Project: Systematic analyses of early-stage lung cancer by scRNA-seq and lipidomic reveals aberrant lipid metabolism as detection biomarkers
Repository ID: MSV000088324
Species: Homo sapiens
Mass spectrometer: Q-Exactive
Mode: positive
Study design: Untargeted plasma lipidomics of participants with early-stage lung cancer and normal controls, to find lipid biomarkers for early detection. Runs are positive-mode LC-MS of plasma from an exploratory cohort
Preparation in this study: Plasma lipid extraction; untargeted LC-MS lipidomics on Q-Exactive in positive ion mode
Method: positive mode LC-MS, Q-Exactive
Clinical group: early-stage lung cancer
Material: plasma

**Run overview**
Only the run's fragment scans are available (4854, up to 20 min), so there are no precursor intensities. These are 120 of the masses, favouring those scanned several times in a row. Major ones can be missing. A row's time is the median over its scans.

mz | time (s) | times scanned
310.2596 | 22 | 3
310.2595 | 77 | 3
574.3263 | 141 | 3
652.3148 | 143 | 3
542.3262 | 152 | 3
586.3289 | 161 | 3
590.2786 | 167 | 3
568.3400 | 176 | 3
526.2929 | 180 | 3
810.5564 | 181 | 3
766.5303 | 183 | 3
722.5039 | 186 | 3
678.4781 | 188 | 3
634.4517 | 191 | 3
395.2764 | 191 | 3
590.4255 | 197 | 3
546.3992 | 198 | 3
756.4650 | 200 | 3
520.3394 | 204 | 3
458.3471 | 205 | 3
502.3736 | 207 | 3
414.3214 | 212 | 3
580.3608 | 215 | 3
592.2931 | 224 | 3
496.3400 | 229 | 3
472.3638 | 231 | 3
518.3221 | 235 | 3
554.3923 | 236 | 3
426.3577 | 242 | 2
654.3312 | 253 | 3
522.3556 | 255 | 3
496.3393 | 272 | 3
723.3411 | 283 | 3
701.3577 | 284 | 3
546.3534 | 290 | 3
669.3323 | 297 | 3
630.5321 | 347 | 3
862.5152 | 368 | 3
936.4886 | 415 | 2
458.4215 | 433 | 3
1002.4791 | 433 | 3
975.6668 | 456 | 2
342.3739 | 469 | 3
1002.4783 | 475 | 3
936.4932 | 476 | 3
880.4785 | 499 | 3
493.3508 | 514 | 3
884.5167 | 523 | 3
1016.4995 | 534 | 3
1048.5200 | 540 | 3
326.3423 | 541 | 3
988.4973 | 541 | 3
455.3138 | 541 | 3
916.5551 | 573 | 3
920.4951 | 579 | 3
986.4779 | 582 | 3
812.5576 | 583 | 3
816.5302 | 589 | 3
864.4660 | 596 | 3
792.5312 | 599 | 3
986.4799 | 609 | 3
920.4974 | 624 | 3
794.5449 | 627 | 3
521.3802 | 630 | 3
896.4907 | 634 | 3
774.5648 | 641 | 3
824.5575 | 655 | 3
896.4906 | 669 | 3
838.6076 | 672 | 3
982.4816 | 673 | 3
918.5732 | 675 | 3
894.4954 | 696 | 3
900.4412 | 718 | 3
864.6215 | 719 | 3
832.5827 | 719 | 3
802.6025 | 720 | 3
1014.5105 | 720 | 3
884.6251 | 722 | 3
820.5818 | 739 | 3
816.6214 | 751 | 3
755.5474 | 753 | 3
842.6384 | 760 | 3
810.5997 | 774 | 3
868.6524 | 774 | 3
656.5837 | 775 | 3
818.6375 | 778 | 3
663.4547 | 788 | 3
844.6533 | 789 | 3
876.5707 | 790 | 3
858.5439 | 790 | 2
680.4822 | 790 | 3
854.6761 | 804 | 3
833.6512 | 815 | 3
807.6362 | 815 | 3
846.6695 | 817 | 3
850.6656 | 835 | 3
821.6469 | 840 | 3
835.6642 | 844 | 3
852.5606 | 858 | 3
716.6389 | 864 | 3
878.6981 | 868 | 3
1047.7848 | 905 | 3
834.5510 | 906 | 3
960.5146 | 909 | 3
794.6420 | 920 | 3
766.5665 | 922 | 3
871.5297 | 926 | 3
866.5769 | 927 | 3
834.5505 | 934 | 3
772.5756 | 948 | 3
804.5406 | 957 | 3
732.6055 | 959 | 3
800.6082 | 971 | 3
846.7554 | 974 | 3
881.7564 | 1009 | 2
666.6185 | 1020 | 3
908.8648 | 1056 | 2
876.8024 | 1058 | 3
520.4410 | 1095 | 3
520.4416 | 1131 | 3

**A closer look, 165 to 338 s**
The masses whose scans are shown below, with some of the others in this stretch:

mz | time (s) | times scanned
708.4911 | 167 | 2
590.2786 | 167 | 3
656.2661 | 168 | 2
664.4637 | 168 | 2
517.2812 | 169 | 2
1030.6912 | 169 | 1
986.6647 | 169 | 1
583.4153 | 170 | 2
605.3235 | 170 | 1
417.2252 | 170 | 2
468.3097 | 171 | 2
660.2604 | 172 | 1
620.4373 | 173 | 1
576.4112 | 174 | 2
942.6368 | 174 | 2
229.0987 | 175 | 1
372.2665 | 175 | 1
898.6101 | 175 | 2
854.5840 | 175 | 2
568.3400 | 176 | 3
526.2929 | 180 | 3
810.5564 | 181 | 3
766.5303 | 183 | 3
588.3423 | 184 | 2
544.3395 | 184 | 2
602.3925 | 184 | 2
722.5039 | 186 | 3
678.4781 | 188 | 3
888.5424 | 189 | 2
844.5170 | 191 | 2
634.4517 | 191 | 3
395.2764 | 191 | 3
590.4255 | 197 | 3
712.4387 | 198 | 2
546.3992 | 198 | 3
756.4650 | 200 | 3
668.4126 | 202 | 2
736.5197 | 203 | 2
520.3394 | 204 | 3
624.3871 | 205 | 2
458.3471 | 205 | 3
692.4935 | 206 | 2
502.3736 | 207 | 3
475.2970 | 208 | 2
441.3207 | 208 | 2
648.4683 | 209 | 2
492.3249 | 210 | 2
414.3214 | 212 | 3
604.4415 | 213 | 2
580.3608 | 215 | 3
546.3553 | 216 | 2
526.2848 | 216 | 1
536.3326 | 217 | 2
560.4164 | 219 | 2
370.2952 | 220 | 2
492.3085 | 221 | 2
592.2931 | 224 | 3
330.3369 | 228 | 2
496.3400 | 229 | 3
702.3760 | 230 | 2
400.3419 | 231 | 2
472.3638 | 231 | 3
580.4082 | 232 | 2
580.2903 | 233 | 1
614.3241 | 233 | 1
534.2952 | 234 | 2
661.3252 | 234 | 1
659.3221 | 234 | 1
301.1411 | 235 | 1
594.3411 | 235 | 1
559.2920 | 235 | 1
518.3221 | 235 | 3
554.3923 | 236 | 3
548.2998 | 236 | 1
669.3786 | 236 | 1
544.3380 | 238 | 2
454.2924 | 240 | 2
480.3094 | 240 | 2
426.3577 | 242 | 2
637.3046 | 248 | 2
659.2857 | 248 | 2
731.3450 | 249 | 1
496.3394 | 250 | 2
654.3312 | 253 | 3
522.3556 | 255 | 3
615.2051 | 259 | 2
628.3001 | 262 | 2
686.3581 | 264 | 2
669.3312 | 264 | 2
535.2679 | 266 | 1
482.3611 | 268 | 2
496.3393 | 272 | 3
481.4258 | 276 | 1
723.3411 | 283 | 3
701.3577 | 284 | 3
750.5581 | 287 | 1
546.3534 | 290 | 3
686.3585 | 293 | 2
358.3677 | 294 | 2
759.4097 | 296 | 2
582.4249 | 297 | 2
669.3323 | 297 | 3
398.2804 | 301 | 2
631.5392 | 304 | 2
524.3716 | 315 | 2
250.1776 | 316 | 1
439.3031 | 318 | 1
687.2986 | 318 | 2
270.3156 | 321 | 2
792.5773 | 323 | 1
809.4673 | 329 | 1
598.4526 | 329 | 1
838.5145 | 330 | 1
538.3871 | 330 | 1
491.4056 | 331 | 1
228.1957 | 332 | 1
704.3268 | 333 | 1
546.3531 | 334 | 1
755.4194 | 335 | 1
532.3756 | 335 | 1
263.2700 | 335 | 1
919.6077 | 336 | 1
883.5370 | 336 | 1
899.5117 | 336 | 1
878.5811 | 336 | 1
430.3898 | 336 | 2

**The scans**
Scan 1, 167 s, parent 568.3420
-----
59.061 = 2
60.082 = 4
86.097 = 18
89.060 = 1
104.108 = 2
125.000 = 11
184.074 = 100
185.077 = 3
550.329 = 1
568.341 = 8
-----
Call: Characteristic ions: 184.074 phosphocholine head group, 104.108 choline. LPC 22:6, C30H50NO7P, [M+H]+ (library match). Compound class: lysophosphatidylcholine.

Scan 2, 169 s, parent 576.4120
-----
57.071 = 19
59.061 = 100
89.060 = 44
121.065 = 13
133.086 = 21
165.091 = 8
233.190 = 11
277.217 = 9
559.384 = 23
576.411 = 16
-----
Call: Assigned ions: 559.384 C30H55O9+, 89.060 C4H9O2+. Ion formula C30H58NO9+; adduct and structure open.

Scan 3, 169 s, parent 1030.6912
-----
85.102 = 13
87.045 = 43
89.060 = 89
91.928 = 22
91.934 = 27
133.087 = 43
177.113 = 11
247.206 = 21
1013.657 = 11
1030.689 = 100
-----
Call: Fragment formulas: 133.087 C6H13O3+, 89.060 C4H9O2+. [M+NH4]+ of C51H96O19; best candidate, uncertain: CCCCCCCCCc1ccc(OCCOCCOCCOCCOCCOCCOCCOCCOCCOCCOCCOCCOCCOCCOCCOCCOCCOCCO)cc1.
Possible structures for C51H96O19 [M+NH4]+ (probability):
  CCCCCCCCCc1ccc(OCCOCCOCCOCCOCCOCCOCCOCCOCCOCCOCCOCCOCCOCCOCCOCCOCCOCCO)cc1: 66%
  none of these: 34%

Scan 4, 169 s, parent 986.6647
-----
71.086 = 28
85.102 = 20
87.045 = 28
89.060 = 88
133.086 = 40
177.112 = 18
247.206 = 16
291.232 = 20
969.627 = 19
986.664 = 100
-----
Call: Assigned ions: 133.086 C6H13O3+, 89.060 C4H9O2+, 87.045 C4H7O2+. [M+NH4]+ of C49H92O18; a weak lead is CCCCCCCCCc1ccc(OCCOCCOCCOCCOCCOCCOCCOCCOCCOCCOCCOCCOCCOCCOCCOCCOCCO)cc1 or something close to it. Likely class: Phenol ethers.
Possible structures for C49H92O18 [M+NH4]+ (probability):
  CCCCCCCCCc1ccc(OCCOCCOCCOCCOCCOCCOCCOCCOCCOCCOCCOCCOCCOCCOCCOCCOCCO)cc1: 37%
  CCCCCCC(C)(C)c1ccc(OCCOCCOCCOCCOCCOCCOCCOCCOCCOCCOCCOCCOCCOCCOCCOCCOCCO)cc1: 8%
  CCCCCC(C)(CC)c1ccc(OCCOCCOCCOCCOCCOCCOCCOCCOCCOCCOCCOCCOCCOCCOCCOCCOCCO)cc1: 7%
  none of these: 48%

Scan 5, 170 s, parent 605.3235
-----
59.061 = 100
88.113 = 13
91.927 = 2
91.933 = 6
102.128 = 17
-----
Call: Fragments with one fitting formula: 102.128 C6H16N+, 88.113 C5H14N+, 59.061 C2H7N2+.

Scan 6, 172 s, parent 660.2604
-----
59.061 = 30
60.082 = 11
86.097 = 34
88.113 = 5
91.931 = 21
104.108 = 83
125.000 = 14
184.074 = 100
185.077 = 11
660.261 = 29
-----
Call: Fragments with one fitting formula: 104.108 C5H14NO+, 86.097 C5H12N+, 60.082 C3H10N+, 59.061 C2H7N2+.

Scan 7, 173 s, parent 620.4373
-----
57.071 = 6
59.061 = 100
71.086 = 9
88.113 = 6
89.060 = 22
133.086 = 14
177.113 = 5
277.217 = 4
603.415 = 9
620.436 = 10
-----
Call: Assigned ions: 133.086 C6H13O3+, 89.060 C4H9O2+. Ion formula C32H62NO10+; adduct and structure open. Much of the strong signal is not assigned to this ion.

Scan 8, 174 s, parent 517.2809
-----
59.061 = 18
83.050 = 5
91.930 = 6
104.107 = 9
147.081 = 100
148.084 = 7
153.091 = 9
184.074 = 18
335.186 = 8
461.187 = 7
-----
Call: Best ion formula, uncertain: C29H41O8+. This scan alone may not settle the call.

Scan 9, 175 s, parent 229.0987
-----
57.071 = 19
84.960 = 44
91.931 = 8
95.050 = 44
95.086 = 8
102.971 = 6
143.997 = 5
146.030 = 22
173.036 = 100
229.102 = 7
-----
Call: Precursor loses C4H8 to 173.036. Best ion formula, uncertain: C11H18O3P+. This spectrum alone may not be enough to confirm it.

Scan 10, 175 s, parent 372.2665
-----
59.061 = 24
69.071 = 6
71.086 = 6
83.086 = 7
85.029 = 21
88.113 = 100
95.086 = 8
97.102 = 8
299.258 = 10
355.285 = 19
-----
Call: Fragments with one fitting formula: 97.102 C7H13+, 95.086 C7H11+, 88.113 C5H14N+, 85.029 C4H5O2+, 59.061 C2H7N2+.

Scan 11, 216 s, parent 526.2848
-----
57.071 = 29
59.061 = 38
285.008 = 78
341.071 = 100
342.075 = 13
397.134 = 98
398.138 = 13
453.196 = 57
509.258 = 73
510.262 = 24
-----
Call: Precursor loses NH3 to 509.258. Fragments with one fitting formula: 59.061 C2H7N2+, 57.071 C4H9+.

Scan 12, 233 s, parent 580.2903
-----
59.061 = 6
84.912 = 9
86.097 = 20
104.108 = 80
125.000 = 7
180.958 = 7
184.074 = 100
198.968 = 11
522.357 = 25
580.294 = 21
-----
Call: Fragments with one fitting formula: 104.108 C5H14NO+, 86.097 C5H12N+, 59.061 C2H7N2+.

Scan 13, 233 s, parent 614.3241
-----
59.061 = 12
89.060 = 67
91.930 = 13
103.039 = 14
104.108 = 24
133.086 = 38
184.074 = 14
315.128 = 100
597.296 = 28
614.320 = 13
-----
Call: Fragments with one fitting formula: 104.108 C5H14NO+, 103.039 C4H7O3+, 89.060 C4H9O2+, 59.061 C2H7N2+. Candidate ion formulas, none certain: C29H48N3O11+, score 0.08.

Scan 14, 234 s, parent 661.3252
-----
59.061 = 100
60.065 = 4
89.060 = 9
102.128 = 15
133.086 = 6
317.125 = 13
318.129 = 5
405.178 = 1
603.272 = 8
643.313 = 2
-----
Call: Fragments with one fitting formula: 102.128 C6H16N+, 89.060 C4H9O2+, 59.061 C2H7N2+.

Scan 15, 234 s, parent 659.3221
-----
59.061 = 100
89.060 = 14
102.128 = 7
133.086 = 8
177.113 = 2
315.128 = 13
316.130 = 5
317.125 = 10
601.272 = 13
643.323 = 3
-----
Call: Fragments with one fitting formula: 102.128 C6H16N+, 89.060 C4H9O2+, 59.061 C2H7N2+.

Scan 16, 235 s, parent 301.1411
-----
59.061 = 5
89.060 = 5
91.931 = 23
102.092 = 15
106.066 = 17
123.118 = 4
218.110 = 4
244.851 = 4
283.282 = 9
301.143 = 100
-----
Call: Best ion formula, uncertain: C13H21N2O6+. This spectrum alone may not be enough to confirm it.

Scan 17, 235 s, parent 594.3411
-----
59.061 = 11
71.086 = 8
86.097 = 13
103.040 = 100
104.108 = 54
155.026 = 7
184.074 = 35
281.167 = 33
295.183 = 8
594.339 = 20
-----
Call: Fragments with one fitting formula: 104.108 C5H14NO+, 103.040 C4H7O3+, 86.097 C5H12N+, 71.086 C5H11+, 59.061 C2H7N2+. Candidate ion formulas, none certain: C28H53NO10P+, score 0.30.

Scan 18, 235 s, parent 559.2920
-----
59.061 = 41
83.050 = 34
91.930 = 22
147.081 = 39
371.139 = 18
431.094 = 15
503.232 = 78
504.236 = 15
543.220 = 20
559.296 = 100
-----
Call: Precursor loses C4H8 to 503.232. Fragments with one fitting formula: 83.050 C5H7O+, 59.061 C2H7N2+.

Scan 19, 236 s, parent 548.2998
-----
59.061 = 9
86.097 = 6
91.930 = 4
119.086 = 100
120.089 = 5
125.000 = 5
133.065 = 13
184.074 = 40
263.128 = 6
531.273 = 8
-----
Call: Fragments with one fitting formula: 119.086 C9H11+, 86.097 C5H12N+, 59.061 C2H7N2+. Candidate ion formulas, none certain: C23H40F2N7O6+, score 0.37; C28H42N3O8+, score 0.11.

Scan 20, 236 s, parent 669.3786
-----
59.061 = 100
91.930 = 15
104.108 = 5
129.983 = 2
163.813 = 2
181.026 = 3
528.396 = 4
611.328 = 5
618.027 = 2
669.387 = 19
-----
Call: Fragments with one fitting formula: 104.108 C5H14NO+, 59.061 C2H7N2+.

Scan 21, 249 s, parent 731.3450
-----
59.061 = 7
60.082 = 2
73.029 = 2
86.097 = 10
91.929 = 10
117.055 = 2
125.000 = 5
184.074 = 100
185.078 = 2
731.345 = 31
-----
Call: Fragments with one fitting formula: 86.097 C5H12N+, 59.061 C2H7N2+.

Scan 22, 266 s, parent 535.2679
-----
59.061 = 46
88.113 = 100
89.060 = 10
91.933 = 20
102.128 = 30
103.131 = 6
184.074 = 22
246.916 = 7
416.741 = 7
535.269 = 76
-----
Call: Fragments with one fitting formula: 102.128 C6H16N+, 89.060 C4H9O2+, 88.113 C5H14N+, 59.061 C2H7N2+.

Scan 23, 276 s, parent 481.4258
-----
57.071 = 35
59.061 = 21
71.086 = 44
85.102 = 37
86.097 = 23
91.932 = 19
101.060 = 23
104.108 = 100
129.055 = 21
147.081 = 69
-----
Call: Fragments with one fitting formula: 104.108 C5H14NO+, 86.097 C5H12N+, 85.102 C6H13+, 71.086 C5H11+, 57.071 C4H9+.

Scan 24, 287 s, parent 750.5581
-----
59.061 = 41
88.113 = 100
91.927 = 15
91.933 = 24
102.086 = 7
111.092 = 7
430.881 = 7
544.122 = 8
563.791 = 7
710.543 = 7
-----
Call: Fragments with one fitting formula: 111.092 C6H11N2+, 88.113 C5H14N+, 59.061 C2H7N2+.

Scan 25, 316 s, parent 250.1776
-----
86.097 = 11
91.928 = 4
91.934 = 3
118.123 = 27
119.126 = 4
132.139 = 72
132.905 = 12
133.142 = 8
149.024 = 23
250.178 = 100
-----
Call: Ion formula C13H25NNaO2+; adduct and structure open. Another ion of the same compound would help confirm this.

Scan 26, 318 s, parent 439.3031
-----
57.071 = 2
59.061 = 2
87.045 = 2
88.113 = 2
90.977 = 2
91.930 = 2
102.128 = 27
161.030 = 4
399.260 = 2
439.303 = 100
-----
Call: Fragments with one fitting formula: 102.128 C6H16N+, 88.113 C5H14N+, 87.045 C4H7O2+, 59.061 C2H7N2+, 57.071 C4H9+.

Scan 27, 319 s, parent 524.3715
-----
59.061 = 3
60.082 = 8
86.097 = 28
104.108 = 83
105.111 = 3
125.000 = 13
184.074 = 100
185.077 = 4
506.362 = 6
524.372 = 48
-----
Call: Lipid: LPC 18:0 (C26H54NO7P, [M+H]+).

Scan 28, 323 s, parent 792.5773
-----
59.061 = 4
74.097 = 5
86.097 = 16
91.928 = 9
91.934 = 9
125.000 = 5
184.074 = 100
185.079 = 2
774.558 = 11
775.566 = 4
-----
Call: Fragments: 184.074 C5H15NO4P+, 86.097 C5H12N+, 74.097 C4H12N+. [M+H]+ of PC 34:1;O2, C42H82NO10P.

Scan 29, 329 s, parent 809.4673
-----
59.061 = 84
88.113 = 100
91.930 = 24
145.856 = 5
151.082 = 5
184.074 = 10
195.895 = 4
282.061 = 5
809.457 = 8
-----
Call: Fragments with one fitting formula: 88.113 C5H14N+, 59.061 C2H7N2+.

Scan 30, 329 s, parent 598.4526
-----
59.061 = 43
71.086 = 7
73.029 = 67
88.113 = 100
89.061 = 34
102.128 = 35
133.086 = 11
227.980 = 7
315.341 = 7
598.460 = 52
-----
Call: Best ion formula, uncertain: C30H64NO10+. This spectrum alone may not be enough to confirm it.

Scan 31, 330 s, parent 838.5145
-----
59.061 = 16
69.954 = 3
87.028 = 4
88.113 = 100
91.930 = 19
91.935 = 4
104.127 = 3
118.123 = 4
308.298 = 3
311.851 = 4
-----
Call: Fragments with one fitting formula: 88.113 C5H14N+, 59.061 C2H7N2+.

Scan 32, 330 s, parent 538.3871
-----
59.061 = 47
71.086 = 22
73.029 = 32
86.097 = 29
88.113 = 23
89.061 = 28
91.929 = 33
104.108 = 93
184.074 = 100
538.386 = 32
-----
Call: Fragments: 184.074 C5H15NO4P+, 104.108 C5H14NO+. lysophosphatidylcholine; LPC 19:0; C27H56NO7P; [M+H]+.

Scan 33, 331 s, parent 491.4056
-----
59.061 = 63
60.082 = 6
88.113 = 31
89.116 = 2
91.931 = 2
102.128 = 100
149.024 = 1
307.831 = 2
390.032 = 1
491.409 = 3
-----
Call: Candidate ion formulas, none certain: C26H55N2O6+, score 0.81. Assuming C26H55N2O6+: assigned product ions: 102.128 C6H16N+, 59.061 C2H7N2+.

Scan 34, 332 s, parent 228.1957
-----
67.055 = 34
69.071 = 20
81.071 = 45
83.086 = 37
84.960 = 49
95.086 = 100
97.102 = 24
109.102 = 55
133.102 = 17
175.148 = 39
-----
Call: Fragment formulas: 175.148 C13H19+, 109.102 C8H13+, 95.086 C7H11+, 81.071 C6H9+. Ion C13H26NO2+, likely [M+H]+ of C13H25NO2; structure open. Likely class: Carboxylic acids and derivatives.

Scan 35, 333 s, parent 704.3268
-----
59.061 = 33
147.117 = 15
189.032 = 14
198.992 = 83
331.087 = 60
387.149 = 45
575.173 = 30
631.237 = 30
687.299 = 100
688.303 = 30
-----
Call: Fragments with one fitting formula: 147.117 C11H15+, 59.061 C2H7N2+.

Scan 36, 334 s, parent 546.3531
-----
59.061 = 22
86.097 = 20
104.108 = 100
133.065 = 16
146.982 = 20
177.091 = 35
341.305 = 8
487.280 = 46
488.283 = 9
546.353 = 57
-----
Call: Assigned product ions: 487.280 C23H45NaO7P+, 146.982 C2H5NaO4P+, 104.108 C5H14NO+, 86.097 C5H12N+. Tentative: LPC 18:0 (C26H54NO7P, [M+Na]+). (lysophosphatidylcholine)

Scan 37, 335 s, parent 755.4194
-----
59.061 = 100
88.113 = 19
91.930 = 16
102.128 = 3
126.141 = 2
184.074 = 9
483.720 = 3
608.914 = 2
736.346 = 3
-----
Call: Candidate ion formulas, none certain: C35H59N6O12+, score 0.50. If right, neutral C35H58N6O12, [M+H]+. Assuming C35H59N6O12+: fragment formulas: 88.113 C5H14N+, 59.061 C2H7N2+.

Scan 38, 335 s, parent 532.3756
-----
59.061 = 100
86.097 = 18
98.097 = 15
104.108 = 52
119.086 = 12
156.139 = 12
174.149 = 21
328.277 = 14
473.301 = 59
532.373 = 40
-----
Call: Ion C26H56NNaO6P+, likely [M+Na]+ of C26H56NO6P; structure open. Likely class: Glycerophospholipids.

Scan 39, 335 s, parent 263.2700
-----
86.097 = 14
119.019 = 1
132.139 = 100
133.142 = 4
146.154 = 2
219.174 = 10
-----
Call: Best ion formula, uncertain: C14H35N2O2+.

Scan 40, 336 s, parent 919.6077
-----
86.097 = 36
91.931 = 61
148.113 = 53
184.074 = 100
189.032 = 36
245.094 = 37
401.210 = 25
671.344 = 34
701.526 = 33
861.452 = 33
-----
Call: Fragments with one fitting formula: 148.113 C10H14N+, 86.097 C5H12N+.

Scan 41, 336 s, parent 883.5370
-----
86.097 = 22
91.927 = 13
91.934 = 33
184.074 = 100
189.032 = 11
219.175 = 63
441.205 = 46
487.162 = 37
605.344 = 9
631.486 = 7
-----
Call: Fragments with one fitting formula: 86.097 C5H12N+.

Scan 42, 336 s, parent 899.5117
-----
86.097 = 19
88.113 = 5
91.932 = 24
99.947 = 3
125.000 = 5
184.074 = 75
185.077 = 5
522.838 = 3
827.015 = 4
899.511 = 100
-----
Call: Fragments with one fitting formula: 88.113 C5H14N+, 86.097 C5H12N+.

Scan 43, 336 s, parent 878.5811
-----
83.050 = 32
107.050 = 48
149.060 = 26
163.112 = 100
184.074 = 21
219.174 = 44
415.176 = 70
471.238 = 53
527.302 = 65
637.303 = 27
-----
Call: Ion C52H80NO10+, likely [M+NH4]+ of C52H76O10; structure open. Likely class: Benzene and substituted derivatives.

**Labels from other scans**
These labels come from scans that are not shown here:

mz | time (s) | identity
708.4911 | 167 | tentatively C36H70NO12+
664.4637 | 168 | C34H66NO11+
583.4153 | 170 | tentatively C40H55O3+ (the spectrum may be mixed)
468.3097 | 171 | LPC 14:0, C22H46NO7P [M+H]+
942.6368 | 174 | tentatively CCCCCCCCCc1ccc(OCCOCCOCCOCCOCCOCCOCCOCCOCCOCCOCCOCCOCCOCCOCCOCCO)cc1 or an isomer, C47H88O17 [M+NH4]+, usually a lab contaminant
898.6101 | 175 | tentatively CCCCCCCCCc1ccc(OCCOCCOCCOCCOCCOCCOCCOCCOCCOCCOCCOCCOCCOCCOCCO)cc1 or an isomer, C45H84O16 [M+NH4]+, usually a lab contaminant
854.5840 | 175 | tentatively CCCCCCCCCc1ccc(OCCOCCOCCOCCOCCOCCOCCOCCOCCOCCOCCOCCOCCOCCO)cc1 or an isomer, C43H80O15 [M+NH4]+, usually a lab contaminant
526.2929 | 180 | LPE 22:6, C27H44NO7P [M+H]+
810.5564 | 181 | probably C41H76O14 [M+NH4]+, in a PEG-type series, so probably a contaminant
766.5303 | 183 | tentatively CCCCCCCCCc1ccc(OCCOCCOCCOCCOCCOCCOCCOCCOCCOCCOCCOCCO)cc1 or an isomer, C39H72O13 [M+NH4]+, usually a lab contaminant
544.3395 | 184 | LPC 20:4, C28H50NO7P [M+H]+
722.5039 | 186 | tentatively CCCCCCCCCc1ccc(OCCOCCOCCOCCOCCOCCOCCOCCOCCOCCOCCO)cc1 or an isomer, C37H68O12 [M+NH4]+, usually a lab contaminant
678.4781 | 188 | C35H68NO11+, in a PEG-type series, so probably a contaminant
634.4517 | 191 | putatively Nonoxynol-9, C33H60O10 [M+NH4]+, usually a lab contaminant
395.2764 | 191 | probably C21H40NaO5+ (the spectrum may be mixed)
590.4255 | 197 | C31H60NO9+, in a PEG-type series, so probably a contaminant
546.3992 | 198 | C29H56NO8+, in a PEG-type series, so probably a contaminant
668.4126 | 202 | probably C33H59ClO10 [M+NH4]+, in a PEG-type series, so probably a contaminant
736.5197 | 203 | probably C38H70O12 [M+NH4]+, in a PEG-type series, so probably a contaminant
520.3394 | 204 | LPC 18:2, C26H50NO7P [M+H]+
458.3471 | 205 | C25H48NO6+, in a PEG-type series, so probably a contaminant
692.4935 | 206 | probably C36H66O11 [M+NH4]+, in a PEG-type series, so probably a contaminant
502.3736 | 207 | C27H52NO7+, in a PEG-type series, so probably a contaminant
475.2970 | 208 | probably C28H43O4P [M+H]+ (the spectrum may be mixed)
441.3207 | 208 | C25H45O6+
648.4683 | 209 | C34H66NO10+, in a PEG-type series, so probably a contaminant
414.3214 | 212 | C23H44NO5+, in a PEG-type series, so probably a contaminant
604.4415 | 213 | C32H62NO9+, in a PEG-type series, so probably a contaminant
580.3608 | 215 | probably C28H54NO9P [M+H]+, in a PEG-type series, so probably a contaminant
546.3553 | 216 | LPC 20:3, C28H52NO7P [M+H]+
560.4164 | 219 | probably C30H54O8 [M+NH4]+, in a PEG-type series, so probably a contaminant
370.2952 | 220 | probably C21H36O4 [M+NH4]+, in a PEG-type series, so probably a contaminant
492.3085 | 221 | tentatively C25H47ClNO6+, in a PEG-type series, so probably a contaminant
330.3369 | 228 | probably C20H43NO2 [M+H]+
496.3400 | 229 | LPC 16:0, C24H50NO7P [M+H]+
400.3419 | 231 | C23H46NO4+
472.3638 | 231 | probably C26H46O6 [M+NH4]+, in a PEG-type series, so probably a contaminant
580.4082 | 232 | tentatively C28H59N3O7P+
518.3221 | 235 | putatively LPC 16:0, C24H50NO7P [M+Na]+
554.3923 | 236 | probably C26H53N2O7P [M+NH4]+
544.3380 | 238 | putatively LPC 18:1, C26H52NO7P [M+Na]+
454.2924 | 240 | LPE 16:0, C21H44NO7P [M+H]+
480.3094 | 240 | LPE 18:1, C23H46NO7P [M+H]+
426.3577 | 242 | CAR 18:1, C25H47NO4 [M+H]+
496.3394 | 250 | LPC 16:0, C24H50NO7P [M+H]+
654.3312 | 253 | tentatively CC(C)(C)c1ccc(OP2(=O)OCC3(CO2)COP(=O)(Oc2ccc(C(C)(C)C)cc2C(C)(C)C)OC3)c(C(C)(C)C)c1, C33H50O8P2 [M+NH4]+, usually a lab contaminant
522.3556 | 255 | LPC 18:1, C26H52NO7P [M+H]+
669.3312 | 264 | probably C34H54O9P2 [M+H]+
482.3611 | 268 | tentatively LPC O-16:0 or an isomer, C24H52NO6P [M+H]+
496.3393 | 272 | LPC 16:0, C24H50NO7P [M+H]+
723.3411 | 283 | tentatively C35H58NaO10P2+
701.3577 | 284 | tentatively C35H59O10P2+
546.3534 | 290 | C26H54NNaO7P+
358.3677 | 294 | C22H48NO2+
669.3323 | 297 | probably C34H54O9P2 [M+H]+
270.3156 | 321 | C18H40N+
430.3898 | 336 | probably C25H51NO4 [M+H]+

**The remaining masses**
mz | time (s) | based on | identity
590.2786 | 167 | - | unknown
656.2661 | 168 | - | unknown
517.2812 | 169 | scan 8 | tentatively C29H41O8+
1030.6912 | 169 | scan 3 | tentatively CCCCCCCCCc1ccc(OCCOCCOCCOCCOCCOCCOCCOCCOCCOCCOCCOCCOCCOCCOCCOCCOCCOCCO)cc1, C51H96O19 [M+NH4]+, usually a lab contaminant
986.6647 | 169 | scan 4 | tentatively CCCCCCCCCc1ccc(OCCOCCOCCOCCOCCOCCOCCOCCOCCOCCOCCOCCOCCOCCOCCOCCOCCO)cc1 or an isomer, C49H92O18 [M+NH4]+, usually a lab contaminant
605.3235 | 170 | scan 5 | unknown
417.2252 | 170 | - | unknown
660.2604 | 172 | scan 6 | unknown
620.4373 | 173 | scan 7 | probably C32H62NO10+ (the spectrum may be mixed)
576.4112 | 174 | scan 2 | C30H58NO9+
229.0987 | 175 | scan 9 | tentatively C11H18O3P+
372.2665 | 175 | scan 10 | unknown
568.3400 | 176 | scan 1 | putatively LPC 22:6, C30H50NO7P [M+H]+
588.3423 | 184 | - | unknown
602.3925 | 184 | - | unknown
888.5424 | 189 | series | likely a PEG-type polymer or detergent, one of a series with steps of C2H4O
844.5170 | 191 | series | likely a PEG-type polymer or detergent, one of a series with steps of C2H4O
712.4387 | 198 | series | likely a PEG-type polymer or detergent, one of a series with steps of C2H4O
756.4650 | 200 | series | likely a PEG-type polymer or detergent, one of a series with steps of C2H4O
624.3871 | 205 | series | likely a PEG-type polymer or detergent, one of a series with steps of C2H4O
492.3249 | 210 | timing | probably [M+NH4]+ of the molecule that gives 475.2970 (C28H43O4P)
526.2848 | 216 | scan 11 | unknown
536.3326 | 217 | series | likely a PEG-type polymer or detergent, one of a series with steps of C2H4O
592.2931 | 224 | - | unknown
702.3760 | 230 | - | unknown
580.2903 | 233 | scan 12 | unknown
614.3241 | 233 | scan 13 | unknown
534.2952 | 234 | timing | probably [M+K]+ of the molecule that gives 518.3221 (putatively LPC 16:0)
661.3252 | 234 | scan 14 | unknown
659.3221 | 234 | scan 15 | unknown
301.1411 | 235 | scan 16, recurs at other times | tentatively C13H21N2O6+ (perhaps background, or a peak's tail)
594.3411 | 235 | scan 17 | unknown
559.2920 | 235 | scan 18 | unknown
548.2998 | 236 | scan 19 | unknown
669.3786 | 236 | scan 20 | unknown
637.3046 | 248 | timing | probably [M+H]+ of the molecule that gives 654.3312 (C33H50O8P2), usually a lab contaminant
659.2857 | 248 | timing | probably [M+Na]+ of the molecule that gives 654.3312 (C33H50O8P2), usually a lab contaminant
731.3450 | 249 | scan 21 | unknown
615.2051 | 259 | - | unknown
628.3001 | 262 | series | likely a PEG-type polymer or detergent, one of a series with steps of C2H4O
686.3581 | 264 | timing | probably [M+NH4]+ of the molecule that gives 669.3312 (C34H54O9P2)
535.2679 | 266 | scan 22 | unknown
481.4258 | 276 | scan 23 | unknown
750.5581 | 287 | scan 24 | unknown
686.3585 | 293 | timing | probably [M+NH4]+ of the molecule that gives 669.3323 (C34H54O9P2)
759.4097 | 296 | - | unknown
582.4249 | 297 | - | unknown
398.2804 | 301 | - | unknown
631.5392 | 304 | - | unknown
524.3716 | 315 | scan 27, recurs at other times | LPC 18:0, C26H54NO7P [M+H]+ (perhaps background, or a peak's tail)
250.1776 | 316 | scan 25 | probably C13H25NNaO2+
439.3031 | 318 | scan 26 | unknown
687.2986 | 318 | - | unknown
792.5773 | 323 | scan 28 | PC 34:1;O2, C42H82NO10P [M+H]+
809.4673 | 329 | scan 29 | unknown
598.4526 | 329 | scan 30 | tentatively C30H64NO10+
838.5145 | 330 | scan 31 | unknown
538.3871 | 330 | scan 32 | LPC 19:0, C27H56NO7P [M+H]+
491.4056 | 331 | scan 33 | unknown
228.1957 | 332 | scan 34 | probably C13H25NO2 [M+H]+
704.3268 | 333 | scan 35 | unknown
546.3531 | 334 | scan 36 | tentatively LPC 18:0 or an isomer, C26H54NO7P [M+Na]+
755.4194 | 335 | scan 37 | unknown
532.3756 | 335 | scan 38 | probably C26H56NO6P [M+Na]+
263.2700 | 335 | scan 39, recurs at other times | tentatively C14H35N2O2+ (perhaps background, or a peak's tail)
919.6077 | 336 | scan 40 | unknown
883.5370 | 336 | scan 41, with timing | probably [M+Na]+ of the molecule that gives 878.5811 (C52H76O10)
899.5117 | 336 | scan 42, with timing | probably [M+K]+ of the molecule that gives 878.5811 (C52H76O10)
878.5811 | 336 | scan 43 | probably C52H76O10 [M+NH4]+

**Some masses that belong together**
- At 208 s, 2 masses probably come from one molecule, C28H43O4P: 475.2970 [M+H]+ and 492.3249 [M+NH4]+.
- At 235 s, 2 masses probably come from one molecule, putatively LPC 16:0 (C24H50NO7P): 518.3221 [M+Na]+ and 534.2952 [M+K]+.
- At 253 s, 3 masses probably come from one molecule, tentatively CC(C)(C)c1ccc(OP2(=O)OCC3(CO2)COP(=O)(Oc2ccc(C(C)(C)C)cc2C(C)(C)C)OC3)c(C(C)(C)C)c1 (C33H50O8P2), usually a lab contaminant: 654.3312 [M+NH4]+, 637.3046 [M+H]+ and 659.2857 [M+Na]+.
- At 264 s, 2 masses probably come from one molecule, C34H54O9P2: 669.3312 [M+H]+ and 686.3581 [M+NH4]+.
- At 297 s, 2 masses probably come from one molecule, C34H54O9P2: 669.3323 [M+H]+ and 686.3585 [M+NH4]+.
- At 336 s, 3 masses probably come from one molecule, C52H76O10: 878.5811 [M+NH4]+, 883.5370 [M+Na]+ and 899.5117 [M+K]+.